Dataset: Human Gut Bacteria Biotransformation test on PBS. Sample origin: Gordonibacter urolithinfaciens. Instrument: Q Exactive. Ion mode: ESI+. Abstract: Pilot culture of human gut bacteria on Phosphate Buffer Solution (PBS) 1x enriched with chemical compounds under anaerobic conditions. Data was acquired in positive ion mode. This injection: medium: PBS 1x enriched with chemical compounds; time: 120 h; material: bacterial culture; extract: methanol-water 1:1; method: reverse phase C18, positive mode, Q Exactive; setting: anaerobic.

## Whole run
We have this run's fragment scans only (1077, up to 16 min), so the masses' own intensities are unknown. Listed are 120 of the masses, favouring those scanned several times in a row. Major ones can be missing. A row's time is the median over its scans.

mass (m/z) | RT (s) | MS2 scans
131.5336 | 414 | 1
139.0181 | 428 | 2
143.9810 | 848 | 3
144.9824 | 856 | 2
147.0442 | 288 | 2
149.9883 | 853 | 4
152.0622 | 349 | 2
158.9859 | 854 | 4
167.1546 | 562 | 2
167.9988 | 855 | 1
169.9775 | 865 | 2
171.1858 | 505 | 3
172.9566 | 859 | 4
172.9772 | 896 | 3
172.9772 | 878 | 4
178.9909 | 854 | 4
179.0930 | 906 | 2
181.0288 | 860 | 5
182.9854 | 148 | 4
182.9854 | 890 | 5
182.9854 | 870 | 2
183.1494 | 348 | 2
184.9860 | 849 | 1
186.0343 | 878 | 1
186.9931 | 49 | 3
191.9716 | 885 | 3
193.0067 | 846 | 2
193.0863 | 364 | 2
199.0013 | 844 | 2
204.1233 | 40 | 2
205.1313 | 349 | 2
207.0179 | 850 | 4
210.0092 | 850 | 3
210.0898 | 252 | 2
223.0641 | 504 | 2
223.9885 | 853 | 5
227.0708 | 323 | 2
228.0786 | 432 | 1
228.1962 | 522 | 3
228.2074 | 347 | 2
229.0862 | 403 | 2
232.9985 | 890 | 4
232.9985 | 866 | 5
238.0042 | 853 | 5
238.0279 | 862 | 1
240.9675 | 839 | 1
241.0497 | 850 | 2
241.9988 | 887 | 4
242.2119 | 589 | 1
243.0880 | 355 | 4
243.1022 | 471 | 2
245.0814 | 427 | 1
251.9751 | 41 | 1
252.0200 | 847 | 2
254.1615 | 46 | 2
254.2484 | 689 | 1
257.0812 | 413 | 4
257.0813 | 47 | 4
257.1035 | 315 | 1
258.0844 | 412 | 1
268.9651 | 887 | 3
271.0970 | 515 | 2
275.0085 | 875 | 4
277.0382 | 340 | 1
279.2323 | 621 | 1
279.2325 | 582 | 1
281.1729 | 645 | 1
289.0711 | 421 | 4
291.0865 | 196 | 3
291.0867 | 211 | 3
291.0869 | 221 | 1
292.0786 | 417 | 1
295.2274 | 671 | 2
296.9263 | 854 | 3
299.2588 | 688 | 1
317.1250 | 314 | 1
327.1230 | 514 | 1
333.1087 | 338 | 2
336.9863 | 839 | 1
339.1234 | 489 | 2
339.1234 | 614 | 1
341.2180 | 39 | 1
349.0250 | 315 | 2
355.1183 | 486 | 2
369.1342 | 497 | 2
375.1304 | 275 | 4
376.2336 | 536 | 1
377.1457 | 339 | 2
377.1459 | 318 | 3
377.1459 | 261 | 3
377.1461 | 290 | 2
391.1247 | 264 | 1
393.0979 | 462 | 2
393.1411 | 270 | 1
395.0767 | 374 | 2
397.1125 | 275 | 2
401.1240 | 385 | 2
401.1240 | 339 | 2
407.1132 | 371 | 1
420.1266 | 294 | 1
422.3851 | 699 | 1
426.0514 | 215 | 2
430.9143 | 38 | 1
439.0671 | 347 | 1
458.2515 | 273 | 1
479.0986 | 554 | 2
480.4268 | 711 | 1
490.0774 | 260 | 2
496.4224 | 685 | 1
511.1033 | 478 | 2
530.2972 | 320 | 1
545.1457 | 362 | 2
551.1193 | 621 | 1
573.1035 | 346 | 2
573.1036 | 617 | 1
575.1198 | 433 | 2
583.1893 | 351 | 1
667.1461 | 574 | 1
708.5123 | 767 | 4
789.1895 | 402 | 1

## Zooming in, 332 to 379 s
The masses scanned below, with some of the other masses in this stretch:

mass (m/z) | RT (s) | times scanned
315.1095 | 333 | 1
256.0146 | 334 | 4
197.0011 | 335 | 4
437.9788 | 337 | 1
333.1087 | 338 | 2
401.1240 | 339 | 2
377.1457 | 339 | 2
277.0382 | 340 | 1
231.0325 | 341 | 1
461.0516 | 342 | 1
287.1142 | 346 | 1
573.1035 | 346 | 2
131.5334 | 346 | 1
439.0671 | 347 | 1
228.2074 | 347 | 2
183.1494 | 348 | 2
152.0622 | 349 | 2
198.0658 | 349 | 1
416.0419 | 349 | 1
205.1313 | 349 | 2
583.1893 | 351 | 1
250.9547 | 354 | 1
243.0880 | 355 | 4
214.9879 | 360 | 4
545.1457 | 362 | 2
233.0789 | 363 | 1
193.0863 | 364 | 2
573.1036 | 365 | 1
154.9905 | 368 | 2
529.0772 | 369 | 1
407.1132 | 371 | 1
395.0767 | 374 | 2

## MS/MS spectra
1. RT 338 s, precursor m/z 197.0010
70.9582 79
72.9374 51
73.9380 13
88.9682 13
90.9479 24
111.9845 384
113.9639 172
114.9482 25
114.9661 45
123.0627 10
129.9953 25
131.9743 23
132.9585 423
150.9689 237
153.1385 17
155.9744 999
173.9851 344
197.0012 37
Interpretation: Likely inorganic or metal-containing ion.

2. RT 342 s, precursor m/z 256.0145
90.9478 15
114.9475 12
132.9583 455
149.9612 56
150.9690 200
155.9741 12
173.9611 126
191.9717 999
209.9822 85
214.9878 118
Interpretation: Likely inorganic or metal-containing ion.

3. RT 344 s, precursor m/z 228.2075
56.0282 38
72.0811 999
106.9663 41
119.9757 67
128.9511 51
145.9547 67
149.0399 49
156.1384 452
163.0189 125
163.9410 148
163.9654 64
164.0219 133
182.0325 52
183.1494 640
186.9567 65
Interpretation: Best ion formula, uncertain: C12H26N3O+. This spectrum alone may not be enough to confirm it.
Peak assignments:
183.1494: C10H19N2O+ loss of C2H7N
156.1384: C9H18NO+ loss of C3H8N2
72.0811: C4H10N+

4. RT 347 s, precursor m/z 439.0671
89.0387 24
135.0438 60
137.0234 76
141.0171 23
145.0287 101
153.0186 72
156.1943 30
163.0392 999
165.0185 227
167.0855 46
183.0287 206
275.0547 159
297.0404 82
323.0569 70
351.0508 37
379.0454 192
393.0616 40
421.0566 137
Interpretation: Best ion formula, uncertain: C22H15O10+.
Peak assignments:
421.0566: C22H13O9+ loss of H2O
393.0616: C21H13O8+ loss of CH2O2
379.0454: C20H11O8+ loss of C2H4O2
297.0404: C16H9O6+
275.0547: C14H11O6+
183.0287: C8H7O5+
165.0185: C8H5O4+
163.0392: C9H7O3+
153.0186: C7H5O4+
145.0287: C9H5O2+
137.0234: C7H5O3+
135.0438: C8H7O2+

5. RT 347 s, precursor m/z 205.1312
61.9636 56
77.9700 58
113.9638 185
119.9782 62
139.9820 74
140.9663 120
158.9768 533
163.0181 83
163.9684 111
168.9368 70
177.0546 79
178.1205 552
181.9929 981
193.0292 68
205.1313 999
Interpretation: Best ion formula, uncertain: C10H18N2NaO+. Some main peaks are unassigned, so the spectrum may be mixed.

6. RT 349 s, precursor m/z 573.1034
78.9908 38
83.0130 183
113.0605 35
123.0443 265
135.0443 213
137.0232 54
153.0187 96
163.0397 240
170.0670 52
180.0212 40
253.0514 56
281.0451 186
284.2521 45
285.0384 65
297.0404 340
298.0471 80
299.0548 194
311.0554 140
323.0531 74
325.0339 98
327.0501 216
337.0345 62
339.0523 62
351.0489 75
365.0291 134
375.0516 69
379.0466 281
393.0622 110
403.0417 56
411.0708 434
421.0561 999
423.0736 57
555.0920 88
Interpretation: Ion C30H21O12+, likely [M+H]+ of C30H20O12; structure open.
Candidates for C30H20O12 [M+H]+, with the chance of each:
O=C1CC(c2ccc(O)c(O)c2)Oc2c1c(O)cc(O)c2-c1cc(-c2cc(=O)c3c(O)cc(O)cc3o2)cc(O)c1O: 0.07
O=C1CC(c2ccc(O)c(O)c2)Oc2cc(O)c(-c3c(-c4cc(=O)c5c(O)cc(O)cc5o4)ccc(O)c3O)c(O)c21: 0.03
none of these: 0.90
Peak assignments:
555.0920: C30H19O11+ loss of H2O
421.0561: C22H13O9+
411.0708: C21H15O9+
393.0622: C21H13O8+
375.0516: C21H11O7+
327.0501: C17H11O7+
325.0339: C17H9O7+
311.0554: C17H11O6+
299.0548: C16H11O6+
297.0404: C16H9O6+
281.0451: C16H9O5+
163.0397: C9H7O3+
153.0187: C7H5O4+
137.0232: C7H5O3+
135.0443: C8H7O2+
123.0443: C7H7O2+
83.0130: C4H3O2+

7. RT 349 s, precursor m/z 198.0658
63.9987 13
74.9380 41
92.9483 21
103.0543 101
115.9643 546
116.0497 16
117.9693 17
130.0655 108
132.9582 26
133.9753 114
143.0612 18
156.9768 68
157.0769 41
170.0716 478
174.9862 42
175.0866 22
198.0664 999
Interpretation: Mass differences fit CO to 170.0716.

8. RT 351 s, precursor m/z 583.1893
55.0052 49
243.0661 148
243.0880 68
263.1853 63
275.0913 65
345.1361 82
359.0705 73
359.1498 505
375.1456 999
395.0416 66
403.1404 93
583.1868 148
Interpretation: Candidate ion formulas, none certain: C24H31N4O13+ 0.32.

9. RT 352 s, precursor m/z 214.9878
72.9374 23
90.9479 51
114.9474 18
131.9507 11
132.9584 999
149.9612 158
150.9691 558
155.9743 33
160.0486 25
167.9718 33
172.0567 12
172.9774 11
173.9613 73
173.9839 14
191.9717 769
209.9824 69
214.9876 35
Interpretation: Likely inorganic or metal-containing ion.

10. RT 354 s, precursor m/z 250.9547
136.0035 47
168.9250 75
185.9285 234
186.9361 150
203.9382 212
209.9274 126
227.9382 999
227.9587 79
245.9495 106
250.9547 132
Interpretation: Likely inorganic or metal-containing ion.

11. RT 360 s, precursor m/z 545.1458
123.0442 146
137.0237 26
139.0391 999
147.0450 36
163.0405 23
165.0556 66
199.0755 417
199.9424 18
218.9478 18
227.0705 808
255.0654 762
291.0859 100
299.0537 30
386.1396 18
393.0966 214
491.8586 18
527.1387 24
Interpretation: Ion formula C30H25O10+; adduct and structure open.
Peak assignments:
393.0966: C22H17O7+
291.0859: C15H15O6+
255.0654: C15H11O4+
227.0705: C14H11O3+
199.0755: C13H11O2+
165.0556: C9H9O3+
139.0391: C7H7O3+
123.0442: C7H7O2+

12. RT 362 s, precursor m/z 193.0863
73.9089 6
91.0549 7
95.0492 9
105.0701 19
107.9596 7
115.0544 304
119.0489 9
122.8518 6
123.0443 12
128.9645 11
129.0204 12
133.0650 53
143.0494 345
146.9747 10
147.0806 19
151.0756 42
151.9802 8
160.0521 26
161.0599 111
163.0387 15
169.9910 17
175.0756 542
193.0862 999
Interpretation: Ion formula C11H13O3+; adduct and structure open.
Peak assignments:
193.0862: precursor
175.0756: C11H11O2+ loss of H2O
161.0599: C10H9O2+ loss of CH4O
151.0756: C9H11O2+ loss of C2H2O
143.0494: C10H7O+
133.0650: C9H9O+ loss of C2H4O2
115.0544: C9H7+ loss of C2H6O3

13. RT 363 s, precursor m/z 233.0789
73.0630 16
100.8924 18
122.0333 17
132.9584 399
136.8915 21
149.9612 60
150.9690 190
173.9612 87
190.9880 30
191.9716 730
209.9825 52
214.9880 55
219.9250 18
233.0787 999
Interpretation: Likely inorganic or metal-containing ion.

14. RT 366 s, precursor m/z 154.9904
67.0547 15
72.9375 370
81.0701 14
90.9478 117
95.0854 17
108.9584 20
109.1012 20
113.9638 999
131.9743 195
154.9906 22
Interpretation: Likely inorganic or metal-containing ion.

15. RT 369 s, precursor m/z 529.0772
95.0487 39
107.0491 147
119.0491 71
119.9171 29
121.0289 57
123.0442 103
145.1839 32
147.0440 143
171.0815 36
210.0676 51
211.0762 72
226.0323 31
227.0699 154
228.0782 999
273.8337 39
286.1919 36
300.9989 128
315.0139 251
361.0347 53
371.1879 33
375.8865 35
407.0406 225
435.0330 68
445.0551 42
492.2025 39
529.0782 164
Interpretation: Candidate ion formulas, none certain: C28H17O11+ 0.80. The first would be C28H16O11 as [M+H]+. If C28H17O11+: assigned ions: 445.0551 C24H13O9+, 407.0406 C21H11O9+, 147.0440 C9H7O2+, 121.0289 C7H5O2+, 119.0491 C8H7O+.

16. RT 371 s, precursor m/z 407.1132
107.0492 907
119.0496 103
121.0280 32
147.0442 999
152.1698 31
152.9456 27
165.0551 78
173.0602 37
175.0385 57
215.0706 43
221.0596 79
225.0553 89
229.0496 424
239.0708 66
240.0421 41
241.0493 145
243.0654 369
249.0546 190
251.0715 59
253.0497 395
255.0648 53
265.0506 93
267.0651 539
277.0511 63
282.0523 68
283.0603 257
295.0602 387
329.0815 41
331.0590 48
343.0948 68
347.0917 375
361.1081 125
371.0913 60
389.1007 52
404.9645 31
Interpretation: Ion formula C23H19O7+; adduct and structure open.
Peak assignments:
371.0913: C23H15O5+ loss of 2 H2O
361.1081: C22H17O5+ loss of CH2O2
347.0917: C21H15O5+ loss of C2H4O2
329.0815: C21H13O4+ loss of C2H6O3
295.0602: C17H11O5+
283.0603: C16H11O5+
267.0651: C16H11O4+
265.0506: C16H9O4+
255.0648: C15H11O4+
253.0497: C15H9O4+
251.0715: C16H11O3+
249.0546: C16H9O3+
243.0654: C14H11O4+
241.0493: C14H9O4+
239.0708: C15H11O3+
229.0496: C13H9O4+
225.0553: C14H9O3+
221.0596: C15H9O2+
215.0706: C13H11O3+
175.0385: C10H7O3+
165.0551: C9H9O3+
147.0442: C9H7O2+
119.0496: C8H7O+
107.0492: C7H7O+

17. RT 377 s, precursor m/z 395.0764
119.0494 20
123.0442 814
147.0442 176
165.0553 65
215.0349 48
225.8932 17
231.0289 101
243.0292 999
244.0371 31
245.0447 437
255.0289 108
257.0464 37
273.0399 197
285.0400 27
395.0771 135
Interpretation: Ion formula C21H15O8+; adduct and structure open.
Peak assignments:
395.0771: precursor
273.0399: C14H9O6+
245.0447: C13H9O5+
243.0292: C13H7O5+
231.0289: C12H7O5+
215.0349: C12H7O4+
165.0553: C9H9O3+
147.0442: C9H7O2+
123.0442: C7H7O2+

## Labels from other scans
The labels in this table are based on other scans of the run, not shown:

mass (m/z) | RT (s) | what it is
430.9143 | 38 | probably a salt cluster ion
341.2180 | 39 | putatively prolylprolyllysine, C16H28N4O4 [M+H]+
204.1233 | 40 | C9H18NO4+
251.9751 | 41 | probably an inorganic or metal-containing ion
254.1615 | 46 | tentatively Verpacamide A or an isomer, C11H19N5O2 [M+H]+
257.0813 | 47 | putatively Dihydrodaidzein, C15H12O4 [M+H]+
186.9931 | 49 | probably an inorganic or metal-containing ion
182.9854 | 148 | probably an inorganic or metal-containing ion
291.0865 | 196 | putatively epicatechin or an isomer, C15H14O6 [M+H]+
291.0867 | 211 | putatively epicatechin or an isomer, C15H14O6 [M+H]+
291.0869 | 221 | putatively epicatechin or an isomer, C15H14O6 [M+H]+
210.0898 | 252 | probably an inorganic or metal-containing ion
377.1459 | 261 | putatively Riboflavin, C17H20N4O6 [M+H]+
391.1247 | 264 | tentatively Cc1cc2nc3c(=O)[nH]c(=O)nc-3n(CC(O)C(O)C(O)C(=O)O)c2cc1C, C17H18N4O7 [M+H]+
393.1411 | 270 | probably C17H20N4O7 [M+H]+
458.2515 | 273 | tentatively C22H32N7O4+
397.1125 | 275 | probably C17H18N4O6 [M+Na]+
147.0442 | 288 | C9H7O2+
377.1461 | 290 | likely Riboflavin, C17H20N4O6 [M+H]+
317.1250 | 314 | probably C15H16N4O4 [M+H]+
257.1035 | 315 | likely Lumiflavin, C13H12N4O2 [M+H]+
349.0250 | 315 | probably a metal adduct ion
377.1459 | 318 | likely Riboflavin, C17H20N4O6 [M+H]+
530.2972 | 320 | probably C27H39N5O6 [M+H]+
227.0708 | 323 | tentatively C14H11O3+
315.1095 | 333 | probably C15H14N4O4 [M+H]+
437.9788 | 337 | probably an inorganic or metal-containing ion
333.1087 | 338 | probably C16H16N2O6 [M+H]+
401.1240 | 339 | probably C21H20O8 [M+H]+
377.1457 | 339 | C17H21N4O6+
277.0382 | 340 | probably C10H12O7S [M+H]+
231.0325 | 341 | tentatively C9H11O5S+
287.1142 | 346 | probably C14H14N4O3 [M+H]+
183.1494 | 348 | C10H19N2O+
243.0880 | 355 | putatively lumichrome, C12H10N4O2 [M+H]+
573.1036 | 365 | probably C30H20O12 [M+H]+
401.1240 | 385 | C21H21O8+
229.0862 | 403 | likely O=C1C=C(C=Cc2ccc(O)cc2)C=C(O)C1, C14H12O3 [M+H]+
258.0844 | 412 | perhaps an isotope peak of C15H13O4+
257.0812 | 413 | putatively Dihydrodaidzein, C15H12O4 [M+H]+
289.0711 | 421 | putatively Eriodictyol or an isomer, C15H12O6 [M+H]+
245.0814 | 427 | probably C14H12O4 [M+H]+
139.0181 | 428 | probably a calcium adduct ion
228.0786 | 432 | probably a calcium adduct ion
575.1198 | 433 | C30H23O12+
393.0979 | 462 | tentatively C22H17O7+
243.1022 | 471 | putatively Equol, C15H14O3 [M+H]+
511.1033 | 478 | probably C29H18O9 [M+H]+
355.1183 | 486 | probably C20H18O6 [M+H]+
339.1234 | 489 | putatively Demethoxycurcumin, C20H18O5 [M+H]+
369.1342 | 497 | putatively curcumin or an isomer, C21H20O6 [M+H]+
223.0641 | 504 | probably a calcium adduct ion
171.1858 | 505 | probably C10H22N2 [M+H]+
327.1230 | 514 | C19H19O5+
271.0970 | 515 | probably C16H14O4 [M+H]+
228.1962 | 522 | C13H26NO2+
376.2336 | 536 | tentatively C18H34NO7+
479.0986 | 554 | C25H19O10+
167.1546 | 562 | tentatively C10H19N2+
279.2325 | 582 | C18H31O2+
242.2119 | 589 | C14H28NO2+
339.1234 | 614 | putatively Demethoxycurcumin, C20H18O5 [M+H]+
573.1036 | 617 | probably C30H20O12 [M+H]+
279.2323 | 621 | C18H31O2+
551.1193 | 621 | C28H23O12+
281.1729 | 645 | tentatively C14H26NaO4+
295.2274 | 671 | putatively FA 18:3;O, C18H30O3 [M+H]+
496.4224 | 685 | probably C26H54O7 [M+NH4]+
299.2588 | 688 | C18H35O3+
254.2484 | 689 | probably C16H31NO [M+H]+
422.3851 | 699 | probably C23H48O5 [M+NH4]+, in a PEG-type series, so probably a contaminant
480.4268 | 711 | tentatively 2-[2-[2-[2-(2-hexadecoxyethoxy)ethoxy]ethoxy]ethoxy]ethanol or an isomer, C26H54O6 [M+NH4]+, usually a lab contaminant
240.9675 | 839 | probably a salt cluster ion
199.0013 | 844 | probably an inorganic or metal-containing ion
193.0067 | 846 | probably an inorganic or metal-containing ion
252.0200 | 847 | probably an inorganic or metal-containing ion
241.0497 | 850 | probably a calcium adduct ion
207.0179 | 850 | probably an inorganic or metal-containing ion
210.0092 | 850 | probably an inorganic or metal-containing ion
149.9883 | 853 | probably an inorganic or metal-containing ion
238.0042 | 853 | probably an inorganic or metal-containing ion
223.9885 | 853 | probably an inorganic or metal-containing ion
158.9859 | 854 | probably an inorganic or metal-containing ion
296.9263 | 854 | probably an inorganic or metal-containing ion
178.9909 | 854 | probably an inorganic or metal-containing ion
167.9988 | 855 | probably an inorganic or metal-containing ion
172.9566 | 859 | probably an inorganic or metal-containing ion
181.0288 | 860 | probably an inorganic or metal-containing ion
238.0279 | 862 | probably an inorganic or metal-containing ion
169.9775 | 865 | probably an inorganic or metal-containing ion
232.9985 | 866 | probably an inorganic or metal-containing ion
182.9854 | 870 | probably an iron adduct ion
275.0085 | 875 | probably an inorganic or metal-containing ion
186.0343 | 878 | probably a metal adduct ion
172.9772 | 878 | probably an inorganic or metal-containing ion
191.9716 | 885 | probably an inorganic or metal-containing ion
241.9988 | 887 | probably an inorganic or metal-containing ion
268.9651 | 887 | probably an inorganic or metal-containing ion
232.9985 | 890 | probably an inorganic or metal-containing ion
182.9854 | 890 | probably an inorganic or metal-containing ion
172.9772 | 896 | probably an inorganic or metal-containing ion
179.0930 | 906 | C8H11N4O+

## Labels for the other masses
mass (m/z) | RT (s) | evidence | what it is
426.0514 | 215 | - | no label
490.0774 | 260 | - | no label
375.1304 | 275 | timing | probably [M+H]+ of the molecule that gives 397.1125 (C17H18N4O6)
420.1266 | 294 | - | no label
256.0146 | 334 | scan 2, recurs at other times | probably an inorganic or metal-containing ion (perhaps background, or a peak's tail)
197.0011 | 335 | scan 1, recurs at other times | probably an inorganic or metal-containing ion (perhaps background, or a peak's tail)
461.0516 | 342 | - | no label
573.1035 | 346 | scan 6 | probably C30H20O12 [M+H]+
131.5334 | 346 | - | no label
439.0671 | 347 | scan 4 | tentatively C22H15O10+
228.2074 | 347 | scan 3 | tentatively C12H26N3O+
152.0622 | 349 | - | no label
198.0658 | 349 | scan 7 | no label
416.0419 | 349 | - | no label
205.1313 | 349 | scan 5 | tentatively C10H18N2NaO+ (the spectrum may be mixed)
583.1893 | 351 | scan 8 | no label
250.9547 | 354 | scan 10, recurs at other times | probably an inorganic or metal-containing ion (perhaps background, or a peak's tail)
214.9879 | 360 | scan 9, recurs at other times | probably an inorganic or metal-containing ion (perhaps background, or a peak's tail)
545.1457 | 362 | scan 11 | C30H25O10+
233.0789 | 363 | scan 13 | probably an inorganic or metal-containing ion
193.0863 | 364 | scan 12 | C11H13O3+
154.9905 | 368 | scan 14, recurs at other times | probably an inorganic or metal-containing ion (perhaps background, or a peak's tail)
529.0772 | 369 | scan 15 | no label
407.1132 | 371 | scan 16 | C23H19O7+
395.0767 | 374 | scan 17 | C21H15O8+
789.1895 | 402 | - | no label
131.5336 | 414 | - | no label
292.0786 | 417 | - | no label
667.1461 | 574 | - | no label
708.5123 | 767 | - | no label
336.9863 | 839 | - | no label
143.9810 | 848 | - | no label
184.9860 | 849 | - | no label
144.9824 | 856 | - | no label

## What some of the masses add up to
- At 275 s, 2 masses probably come from one molecule, C17H18N4O6: 397.1125 [M+Na]+ and 375.1304 [M+H]+.